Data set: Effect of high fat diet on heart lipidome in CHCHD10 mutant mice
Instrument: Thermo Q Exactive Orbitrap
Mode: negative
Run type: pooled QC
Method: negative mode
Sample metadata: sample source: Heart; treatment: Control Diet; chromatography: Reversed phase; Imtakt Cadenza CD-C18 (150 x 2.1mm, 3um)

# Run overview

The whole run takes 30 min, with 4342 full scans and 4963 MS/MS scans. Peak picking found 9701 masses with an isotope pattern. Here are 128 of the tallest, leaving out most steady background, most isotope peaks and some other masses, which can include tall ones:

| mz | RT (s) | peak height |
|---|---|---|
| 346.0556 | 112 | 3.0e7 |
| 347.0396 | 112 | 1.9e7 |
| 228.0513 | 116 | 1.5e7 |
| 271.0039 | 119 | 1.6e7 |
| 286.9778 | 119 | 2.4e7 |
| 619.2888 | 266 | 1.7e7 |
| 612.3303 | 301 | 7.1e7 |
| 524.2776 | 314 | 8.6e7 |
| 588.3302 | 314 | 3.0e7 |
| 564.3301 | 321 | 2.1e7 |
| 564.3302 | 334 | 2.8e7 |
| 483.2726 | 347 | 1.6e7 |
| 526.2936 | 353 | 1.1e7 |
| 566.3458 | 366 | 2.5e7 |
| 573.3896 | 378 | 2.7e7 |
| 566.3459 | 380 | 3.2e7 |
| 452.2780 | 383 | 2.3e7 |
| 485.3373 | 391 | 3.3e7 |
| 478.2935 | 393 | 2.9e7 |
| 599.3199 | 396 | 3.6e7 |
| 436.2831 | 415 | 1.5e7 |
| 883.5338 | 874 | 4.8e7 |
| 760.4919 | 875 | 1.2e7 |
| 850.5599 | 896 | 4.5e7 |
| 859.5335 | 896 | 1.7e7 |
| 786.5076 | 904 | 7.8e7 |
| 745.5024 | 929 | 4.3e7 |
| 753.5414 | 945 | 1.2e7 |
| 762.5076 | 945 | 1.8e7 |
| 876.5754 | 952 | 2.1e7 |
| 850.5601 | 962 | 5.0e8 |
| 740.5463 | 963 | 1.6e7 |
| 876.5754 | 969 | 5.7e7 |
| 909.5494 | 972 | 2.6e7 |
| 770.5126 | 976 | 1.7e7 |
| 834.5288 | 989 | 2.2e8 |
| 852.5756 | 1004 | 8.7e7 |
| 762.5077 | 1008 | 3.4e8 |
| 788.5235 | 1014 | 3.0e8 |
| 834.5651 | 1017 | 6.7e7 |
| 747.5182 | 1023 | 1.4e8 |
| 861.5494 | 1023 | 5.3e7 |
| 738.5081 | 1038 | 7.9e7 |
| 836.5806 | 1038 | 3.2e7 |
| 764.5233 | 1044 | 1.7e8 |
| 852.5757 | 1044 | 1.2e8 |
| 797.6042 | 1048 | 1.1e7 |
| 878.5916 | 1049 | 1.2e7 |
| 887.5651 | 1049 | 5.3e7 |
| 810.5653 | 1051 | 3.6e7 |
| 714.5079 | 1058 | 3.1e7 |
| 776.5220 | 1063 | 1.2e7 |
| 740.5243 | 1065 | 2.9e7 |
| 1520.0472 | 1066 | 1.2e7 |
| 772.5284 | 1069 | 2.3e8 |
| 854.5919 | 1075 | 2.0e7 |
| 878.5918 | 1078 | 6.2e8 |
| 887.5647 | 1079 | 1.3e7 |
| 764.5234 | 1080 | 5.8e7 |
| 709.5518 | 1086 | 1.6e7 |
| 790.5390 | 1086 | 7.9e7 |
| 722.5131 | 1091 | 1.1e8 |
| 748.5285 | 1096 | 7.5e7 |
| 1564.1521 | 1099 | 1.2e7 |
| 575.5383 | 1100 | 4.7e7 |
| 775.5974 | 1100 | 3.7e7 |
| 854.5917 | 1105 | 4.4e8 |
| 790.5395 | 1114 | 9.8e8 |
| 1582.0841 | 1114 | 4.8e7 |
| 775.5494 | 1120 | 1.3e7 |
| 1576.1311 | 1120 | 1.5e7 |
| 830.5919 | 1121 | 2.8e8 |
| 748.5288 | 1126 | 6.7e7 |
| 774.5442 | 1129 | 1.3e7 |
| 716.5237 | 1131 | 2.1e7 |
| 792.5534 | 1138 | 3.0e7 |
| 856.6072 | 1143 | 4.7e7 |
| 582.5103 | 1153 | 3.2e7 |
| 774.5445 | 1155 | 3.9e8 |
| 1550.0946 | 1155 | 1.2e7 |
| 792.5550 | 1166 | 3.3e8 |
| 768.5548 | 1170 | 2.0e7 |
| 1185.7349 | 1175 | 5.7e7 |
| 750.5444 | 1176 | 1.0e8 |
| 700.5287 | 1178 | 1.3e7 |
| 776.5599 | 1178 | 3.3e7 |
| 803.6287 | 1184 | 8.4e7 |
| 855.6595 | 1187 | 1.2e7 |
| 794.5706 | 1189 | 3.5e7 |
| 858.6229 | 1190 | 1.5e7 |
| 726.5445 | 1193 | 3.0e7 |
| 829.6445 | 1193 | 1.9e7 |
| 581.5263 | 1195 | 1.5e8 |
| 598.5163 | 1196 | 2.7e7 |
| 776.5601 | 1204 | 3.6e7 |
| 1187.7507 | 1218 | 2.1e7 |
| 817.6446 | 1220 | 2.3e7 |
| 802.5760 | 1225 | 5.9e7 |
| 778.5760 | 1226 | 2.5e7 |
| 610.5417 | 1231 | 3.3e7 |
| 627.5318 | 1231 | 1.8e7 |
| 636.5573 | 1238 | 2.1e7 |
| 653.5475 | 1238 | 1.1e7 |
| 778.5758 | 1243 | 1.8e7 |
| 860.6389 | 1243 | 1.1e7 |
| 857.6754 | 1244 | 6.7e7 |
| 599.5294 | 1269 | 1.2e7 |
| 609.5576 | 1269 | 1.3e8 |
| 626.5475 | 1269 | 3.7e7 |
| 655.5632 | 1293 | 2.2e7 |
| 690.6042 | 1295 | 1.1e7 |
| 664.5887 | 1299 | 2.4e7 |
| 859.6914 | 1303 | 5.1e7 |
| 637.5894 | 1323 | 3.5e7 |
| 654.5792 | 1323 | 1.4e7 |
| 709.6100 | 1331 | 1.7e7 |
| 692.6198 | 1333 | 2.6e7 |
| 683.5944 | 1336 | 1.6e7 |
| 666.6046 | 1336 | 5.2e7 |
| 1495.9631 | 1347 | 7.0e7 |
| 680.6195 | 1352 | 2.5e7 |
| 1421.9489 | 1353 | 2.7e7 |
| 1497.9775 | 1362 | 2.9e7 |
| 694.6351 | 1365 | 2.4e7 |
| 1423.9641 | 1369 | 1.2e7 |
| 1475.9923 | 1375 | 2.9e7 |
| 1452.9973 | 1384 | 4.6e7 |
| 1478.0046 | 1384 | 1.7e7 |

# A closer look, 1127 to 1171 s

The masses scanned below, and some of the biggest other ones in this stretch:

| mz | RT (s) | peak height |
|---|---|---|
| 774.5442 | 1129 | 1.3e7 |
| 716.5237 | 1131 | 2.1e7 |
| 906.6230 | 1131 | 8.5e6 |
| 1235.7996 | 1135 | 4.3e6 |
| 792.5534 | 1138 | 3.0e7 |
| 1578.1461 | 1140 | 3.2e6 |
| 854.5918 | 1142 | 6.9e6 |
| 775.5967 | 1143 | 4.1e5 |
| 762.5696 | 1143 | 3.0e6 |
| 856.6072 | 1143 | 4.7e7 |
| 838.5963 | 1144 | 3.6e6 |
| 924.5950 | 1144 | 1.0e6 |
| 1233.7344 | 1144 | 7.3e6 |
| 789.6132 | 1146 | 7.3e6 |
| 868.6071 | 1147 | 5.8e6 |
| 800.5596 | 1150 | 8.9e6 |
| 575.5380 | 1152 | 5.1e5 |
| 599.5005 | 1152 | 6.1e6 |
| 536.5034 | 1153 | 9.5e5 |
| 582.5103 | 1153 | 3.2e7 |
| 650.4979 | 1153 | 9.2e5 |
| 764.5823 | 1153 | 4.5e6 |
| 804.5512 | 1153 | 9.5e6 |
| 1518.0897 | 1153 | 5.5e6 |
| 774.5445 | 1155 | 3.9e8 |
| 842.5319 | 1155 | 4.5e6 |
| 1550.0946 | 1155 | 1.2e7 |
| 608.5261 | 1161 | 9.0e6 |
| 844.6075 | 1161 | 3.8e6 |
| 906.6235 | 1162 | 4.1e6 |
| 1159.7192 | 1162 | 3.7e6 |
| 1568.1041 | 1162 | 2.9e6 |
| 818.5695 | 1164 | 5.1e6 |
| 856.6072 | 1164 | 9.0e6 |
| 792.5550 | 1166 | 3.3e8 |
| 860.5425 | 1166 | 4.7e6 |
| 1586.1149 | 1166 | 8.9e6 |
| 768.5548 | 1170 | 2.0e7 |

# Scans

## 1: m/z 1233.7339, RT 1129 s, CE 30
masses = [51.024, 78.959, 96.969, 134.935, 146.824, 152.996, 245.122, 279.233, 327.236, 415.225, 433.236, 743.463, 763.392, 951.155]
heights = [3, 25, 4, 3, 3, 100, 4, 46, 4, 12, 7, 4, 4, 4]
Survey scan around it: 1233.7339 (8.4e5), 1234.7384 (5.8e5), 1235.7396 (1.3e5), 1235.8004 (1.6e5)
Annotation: Likely formula C67H112O16P2 ([M-H]-, ion C67H111O16P2-). Likely class: Glycerophospholipids.
Chance of each structure for C67H112O16P2 [M-H]-:
- CCC=CCC=CCC=CCC=CCC=CCC=CCCC(=O)OCC(O)COP(=O)(O)OCC(O)COP(=O)(O)OCC(COC(=O)CCCCCCCC=CCC=CCCCCC)OC(=O)CCCCCCCC=CCC=CCCCCC, p=18%
- other, p=82%
Annotated peaks:
- m/z 78.959 O3P-
- m/z 152.996 C3H6O5P-
- m/z 279.233 C18H31O2-
- m/z 415.225 C21H36O6P-
- m/z 433.236 C21H38O7P-
- m/z 743.463 C36H73O11P2-

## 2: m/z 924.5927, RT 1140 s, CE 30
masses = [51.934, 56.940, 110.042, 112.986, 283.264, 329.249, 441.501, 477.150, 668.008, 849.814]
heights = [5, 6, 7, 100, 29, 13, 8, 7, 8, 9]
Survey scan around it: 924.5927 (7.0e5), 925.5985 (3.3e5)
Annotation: Composition C48H88NNaO12P-; not identified further. Another ion of the same compound would help confirm this.
Annotated peaks:
- m/z 112.986 C2H2NaO4-
- m/z 283.264 C18H35O2-
- m/z 329.249 C22H33O2-

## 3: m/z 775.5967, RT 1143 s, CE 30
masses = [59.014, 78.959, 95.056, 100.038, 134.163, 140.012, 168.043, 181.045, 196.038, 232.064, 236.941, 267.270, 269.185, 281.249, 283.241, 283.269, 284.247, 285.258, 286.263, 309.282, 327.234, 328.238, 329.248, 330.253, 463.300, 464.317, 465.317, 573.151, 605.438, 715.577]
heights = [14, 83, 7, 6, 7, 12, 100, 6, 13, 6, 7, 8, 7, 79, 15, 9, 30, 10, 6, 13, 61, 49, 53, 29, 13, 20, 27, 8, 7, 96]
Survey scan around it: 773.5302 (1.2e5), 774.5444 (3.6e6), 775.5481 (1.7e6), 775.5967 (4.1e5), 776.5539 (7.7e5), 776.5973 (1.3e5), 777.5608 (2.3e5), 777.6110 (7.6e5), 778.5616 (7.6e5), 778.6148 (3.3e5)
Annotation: Probably SM 36:1;O2, C41H83N2O6P, as [M+HCOO]-. The spectrum may be mixed.
Annotated peaks:
- m/z 59.014 C2H3O2-
- m/z 78.959 O3P-
- m/z 140.012 C2H7NO4P-
- m/z 168.043 C4H11NO4P-
- m/z 196.038 C5H11NO5P-
- m/z 267.270 C18H35O-
- m/z 281.249 C18H33O2-
- m/z 285.258 C21H33-
- m/z 327.234 C22H31O2-
- m/z 329.248 C22H33O2-
- m/z 715.577 C40H80N2O6P- (C2H4O2 lost)

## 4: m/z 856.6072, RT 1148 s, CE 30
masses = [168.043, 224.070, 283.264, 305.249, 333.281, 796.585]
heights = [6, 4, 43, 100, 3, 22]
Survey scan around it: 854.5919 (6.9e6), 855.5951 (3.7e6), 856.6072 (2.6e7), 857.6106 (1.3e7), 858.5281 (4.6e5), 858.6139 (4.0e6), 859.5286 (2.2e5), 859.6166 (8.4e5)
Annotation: Level 3: PC 18:0_20:3 | C46H86NO8P | [M+HCOO]-. Double-bond positions are not determined.
Annotated peaks:
- m/z 168.043 C4H11NO4P-
- m/z 283.264 C18H35O2-
- m/z 305.249 C20H33O2-
- m/z 796.585 C45H83NO8P- (C2H4O2 lost)

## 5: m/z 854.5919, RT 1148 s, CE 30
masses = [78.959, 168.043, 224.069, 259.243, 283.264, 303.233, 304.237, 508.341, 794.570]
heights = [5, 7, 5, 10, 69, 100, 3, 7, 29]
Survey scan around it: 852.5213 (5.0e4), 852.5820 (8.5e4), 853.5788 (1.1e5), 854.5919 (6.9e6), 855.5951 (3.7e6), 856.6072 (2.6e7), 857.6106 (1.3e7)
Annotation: Lipid: PC 18:0_20:4 (C46H84NO8P, [M+HCOO]-). Chain lengths come from the fragments; sn-positions and double-bond positions are open.
Annotated peaks:
- m/z 78.959 O3P-
- m/z 168.043 C4H11NO4P-
- m/z 224.069 C7H15NO5P-
- m/z 259.243 C19H31-
- m/z 283.264 C18H35O2-
- m/z 303.233 C20H31O2-
- m/z 508.341 C25H51NO7P-
- m/z 794.570 C45H81NO8P- (C2H4O2 lost)

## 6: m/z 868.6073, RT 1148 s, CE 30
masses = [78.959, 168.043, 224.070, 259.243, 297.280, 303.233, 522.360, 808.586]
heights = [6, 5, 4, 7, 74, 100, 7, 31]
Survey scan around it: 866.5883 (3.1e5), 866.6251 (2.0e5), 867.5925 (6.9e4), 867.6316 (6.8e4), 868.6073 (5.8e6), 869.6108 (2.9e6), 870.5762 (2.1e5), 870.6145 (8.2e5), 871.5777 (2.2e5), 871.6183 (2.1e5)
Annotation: PC 19:0_20:4, C47H86NO8P, [M+HCOO]-; phosphatidylcholine by its class-specific fragments. Chain lengths come from the fragments; sn-positions and double-bond positions are open.
Annotated peaks:
- m/z 78.959 O3P-
- m/z 168.043 C4H11NO4P-
- m/z 224.070 C7H15NO5P-
- m/z 259.243 C19H31-
- m/z 297.280 C19H37O2-
- m/z 303.233 C20H31O2-
- m/z 808.586 C46H83NO8P- (C2H4O2 lost)

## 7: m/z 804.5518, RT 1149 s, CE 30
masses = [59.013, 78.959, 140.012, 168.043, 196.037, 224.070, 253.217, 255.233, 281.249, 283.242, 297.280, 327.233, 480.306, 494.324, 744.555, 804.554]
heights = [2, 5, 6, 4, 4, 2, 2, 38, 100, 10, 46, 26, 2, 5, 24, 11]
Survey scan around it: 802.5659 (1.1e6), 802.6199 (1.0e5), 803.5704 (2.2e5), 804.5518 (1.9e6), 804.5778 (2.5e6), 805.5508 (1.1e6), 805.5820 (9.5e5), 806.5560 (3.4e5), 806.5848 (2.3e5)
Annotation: Best ion formula, uncertain: C46H79NO8P-.
Annotated peaks:
- m/z 78.959 O3P-
- m/z 140.012 C2H7NO4P-
- m/z 196.037 C5H11NO5P-
- m/z 255.233 C16H31O2-
- m/z 281.249 C18H33O2-
- m/z 297.280 C19H37O2-
- m/z 327.233 C22H31O2-
- m/z 494.324 C24H49NO7P-
- m/z 804.554 precursor

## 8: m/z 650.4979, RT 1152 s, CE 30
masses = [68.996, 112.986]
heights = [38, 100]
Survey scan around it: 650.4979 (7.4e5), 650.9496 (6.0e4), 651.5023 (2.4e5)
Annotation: A weak lead: Cer 34:1;O2, C34H67NO3, [M+CF3COO]-. Another ion of the same compound would help confirm this.
Annotated peaks:
- m/z 68.996 CF3-
- m/z 112.986 C2F3O2-

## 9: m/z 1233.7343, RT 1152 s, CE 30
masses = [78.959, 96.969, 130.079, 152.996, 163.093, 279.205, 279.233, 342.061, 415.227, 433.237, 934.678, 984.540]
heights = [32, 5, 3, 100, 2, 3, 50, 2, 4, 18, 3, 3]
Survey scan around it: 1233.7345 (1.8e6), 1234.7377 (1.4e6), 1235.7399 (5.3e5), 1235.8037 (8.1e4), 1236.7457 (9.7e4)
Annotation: Likely formula C67H112O16P2 ([M-H]-, ion C67H111O16P2-). Likely class: Glycerophospholipids.
Chance of each structure for C67H112O16P2 [M-H]-:
- CCC=CCC=CCC=CCC=CCC=CCC=CCCC(=O)OCC(O)COP(=O)(O)OCC(O)COP(=O)(O)OCC(COC(=O)CCCCCCCC=CCC=CCCCCC)OC(=O)CCCCCCCC=CCC=CCCCCC, p=18%
- other, p=82%
Annotated peaks:
- m/z 78.959 O3P-
- m/z 96.969 H2O4P-
- m/z 152.996 C3H6O5P-
- m/z 279.233 C18H31O2-
- m/z 415.227 C28H31O3-
- m/z 433.237 C21H38O7P-

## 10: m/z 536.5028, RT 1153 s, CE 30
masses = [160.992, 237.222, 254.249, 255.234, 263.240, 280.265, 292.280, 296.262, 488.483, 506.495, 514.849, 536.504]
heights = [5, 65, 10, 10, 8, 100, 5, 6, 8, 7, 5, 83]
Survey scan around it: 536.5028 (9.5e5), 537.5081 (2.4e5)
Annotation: Elutes with scan 8, and together they fit one molecule, C34H67NO3, as [M+CF3COO]- there and [M-H]- here. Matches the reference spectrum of Cer 34:1;O2: C34H67NO3, ion [M-H]-. Sum composition; the individual chains are not resolved. Class: ceramide.
Annotated peaks:
- m/z 237.222 C16H29O-
- m/z 254.249 C16H32NO-
- m/z 255.234 C16H31O2-
- m/z 280.265 C18H34NO-
- m/z 488.483 C33H62NO- (CH4O2 lost)
- m/z 506.495 C33H64NO2- (CH2O lost)
- m/z 536.504 precursor

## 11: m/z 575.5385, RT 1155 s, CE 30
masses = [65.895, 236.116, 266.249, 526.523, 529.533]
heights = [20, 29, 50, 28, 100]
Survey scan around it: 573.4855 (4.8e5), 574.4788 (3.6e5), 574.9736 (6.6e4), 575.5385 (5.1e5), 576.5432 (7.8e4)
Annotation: Likely inorganic or metal-containing ion.

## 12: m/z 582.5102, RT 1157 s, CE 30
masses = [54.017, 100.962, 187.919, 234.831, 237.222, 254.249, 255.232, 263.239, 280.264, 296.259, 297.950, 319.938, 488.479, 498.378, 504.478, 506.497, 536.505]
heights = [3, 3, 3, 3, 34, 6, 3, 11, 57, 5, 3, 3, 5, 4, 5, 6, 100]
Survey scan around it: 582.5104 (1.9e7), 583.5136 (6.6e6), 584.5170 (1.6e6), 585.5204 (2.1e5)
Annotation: Comes out with scan 10, and the two masses fit one molecule, C34H67NO3, as [M-H]- there and [M+HCOO]- here. So this ion is probably C35H68NO5-.
Annotated peaks:
- m/z 237.222 C16H29O-
- m/z 254.249 C16H32NO-
- m/z 280.264 C18H34NO-
- m/z 296.259 C18H34NO2-
- m/z 504.478 C33H62NO2- (C2H6O3 lost)
- m/z 536.505 C34H66NO3- (CH2O2 lost)

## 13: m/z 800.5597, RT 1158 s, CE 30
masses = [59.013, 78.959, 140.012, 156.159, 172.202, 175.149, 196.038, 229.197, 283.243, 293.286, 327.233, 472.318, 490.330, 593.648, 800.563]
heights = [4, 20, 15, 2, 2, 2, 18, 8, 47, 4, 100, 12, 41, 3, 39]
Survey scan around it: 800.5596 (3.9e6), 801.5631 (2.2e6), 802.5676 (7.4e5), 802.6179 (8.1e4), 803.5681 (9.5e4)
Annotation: Likely formula C47H80NO7P ([M-H]-, ion C47H79NO7P-). Likely class: Glycerophospholipids.
Annotated peaks:
- m/z 78.959 O3P-
- m/z 140.012 C2H7NO4P-
- m/z 196.038 C5H11NO5P-
- m/z 283.243 C21H31-
- m/z 327.233 C22H31O2-
- m/z 472.318 C25H47NO5P-
- m/z 490.330 C25H49NO6P-
- m/z 800.563 precursor

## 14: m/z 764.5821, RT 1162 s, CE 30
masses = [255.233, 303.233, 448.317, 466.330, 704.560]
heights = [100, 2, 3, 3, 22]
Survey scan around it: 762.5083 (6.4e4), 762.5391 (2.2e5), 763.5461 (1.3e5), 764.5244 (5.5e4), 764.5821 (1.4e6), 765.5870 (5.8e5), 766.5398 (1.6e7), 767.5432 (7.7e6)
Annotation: Likely formula C40H82NO7P ([M+HCOO]-, ion C41H83NO9P-). Likely class: Glycerophospholipids.
Annotated peaks:
- m/z 255.233 C16H31O2-
- m/z 704.560 C39H79NO7P- (C2H4O2 lost)

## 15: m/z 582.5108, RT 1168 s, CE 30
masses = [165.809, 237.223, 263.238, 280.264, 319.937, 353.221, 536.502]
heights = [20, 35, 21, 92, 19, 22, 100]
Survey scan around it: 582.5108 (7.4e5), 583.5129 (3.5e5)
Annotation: This mass peaks at the same time as that of scan 10, and the two masses fit one molecule, C34H67NO3, as [M-H]- there and [M+HCOO]- here. The ion is then C35H68NO5-.

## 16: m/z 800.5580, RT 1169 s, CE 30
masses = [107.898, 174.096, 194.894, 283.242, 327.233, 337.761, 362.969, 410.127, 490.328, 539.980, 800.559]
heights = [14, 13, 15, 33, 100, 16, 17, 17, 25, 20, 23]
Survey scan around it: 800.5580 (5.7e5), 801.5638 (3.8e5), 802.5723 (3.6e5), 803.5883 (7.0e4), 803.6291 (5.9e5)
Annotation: Likely formula C47H80NO7P ([M-H]-, ion C47H79NO7P-).

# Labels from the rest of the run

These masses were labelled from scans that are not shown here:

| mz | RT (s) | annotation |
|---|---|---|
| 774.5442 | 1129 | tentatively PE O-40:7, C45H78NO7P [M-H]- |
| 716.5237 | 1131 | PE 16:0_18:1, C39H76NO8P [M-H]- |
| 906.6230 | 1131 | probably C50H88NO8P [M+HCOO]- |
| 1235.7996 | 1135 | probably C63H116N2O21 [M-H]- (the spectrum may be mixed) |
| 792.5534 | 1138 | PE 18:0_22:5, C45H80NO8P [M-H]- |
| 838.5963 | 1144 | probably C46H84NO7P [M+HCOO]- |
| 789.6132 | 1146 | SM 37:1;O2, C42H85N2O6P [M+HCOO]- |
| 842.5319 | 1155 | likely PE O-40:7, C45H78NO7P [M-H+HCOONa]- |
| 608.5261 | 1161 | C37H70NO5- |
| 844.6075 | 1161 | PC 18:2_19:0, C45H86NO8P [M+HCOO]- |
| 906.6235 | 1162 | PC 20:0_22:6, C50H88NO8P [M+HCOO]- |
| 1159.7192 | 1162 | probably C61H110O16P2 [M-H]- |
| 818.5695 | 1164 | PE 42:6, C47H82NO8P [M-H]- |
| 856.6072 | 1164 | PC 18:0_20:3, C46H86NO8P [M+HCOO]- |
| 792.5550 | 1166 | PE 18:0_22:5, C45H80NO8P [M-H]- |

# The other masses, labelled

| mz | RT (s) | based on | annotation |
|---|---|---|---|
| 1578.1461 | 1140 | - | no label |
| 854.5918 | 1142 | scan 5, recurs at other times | PC 18:0_20:4, C46H84NO8P [M+HCOO]- (perhaps background, or a peak's tail) |
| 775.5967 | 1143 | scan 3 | likely SM 36:1;O2, C41H83N2O6P [M+HCOO]- (the spectrum may be mixed) |
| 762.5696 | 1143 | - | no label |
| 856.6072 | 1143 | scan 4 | PC 18:0_20:3, C46H86NO8P [M+HCOO]- |
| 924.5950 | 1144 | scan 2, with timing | probably [M+HCOO+HCOONa]- of the molecule that gives 856.6072 (PC 18:0_20:3) |
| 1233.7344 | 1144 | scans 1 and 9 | probably C67H112O16P2 [M-H]- |
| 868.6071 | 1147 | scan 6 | PC 19:0_20:4, C47H86NO8P [M+HCOO]- |
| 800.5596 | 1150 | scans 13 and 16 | probably C47H80NO7P [M-H]- |
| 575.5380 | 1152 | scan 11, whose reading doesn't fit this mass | no label |
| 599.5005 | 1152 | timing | probably [M+NO3]- of the molecule that gives 536.5034 (putatively Cer 34:1;O2) |
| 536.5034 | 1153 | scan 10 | putatively Cer 34:1;O2, C34H67NO3 [M-H]- |
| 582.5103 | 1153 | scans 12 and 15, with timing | probably [M+HCOO]- of the molecule that gives 536.5034 (putatively Cer 34:1;O2) |
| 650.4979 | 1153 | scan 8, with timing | probably [M+CF3COO]- of the molecule that gives 536.5034 (putatively Cer 34:1;O2) |
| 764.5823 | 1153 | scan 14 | probably C40H82NO7P [M+HCOO]- |
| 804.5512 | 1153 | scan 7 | tentatively C46H79NO8P- |
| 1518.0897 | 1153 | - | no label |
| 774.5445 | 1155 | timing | probably [M-H]- of the molecule that gives 842.5319 (likely PE O-40:7) |
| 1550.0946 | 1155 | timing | probably [2M-H]- of the molecule that gives 842.5319 (likely PE O-40:7) |
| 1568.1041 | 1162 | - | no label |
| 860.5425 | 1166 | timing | probably [M-H+HCOONa]- of the molecule that gives 792.5550 (PE 18:0_22:5) |
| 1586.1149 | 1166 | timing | probably [2M-H]- of the molecule that gives 792.5550 (PE 18:0_22:5) |
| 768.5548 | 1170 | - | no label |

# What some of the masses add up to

- At 1143 s, 2 masses probably come from one molecule, PC 18:0_20:3 (C46H86NO8P): 856.6072 [M+HCOO]- and 924.5950 [M+HCOO+HCOONa]-.
- At 1153 s, 4 masses probably come from one molecule, putatively Cer 34:1;O2 (C34H67NO3): 536.5034 [M-H]-, 582.5103 [M+HCOO]-, 599.5005 [M+NO3]- and 650.4979 [M+CF3COO]-.
- At 1155 s, 3 masses probably come from one molecule, likely PE O-40:7 (C45H78NO7P): 842.5319 [M-H+HCOONa]-, 774.5445 [M-H]- and 1550.0946 [2M-H]-.
- At 1166 s, 3 masses probably come from one molecule, PE 18:0_22:5 (C45H80NO8P): 792.5550 [M-H]-, 860.5425 [M-H+HCOONa]- and 1586.1149 [2M-H]-.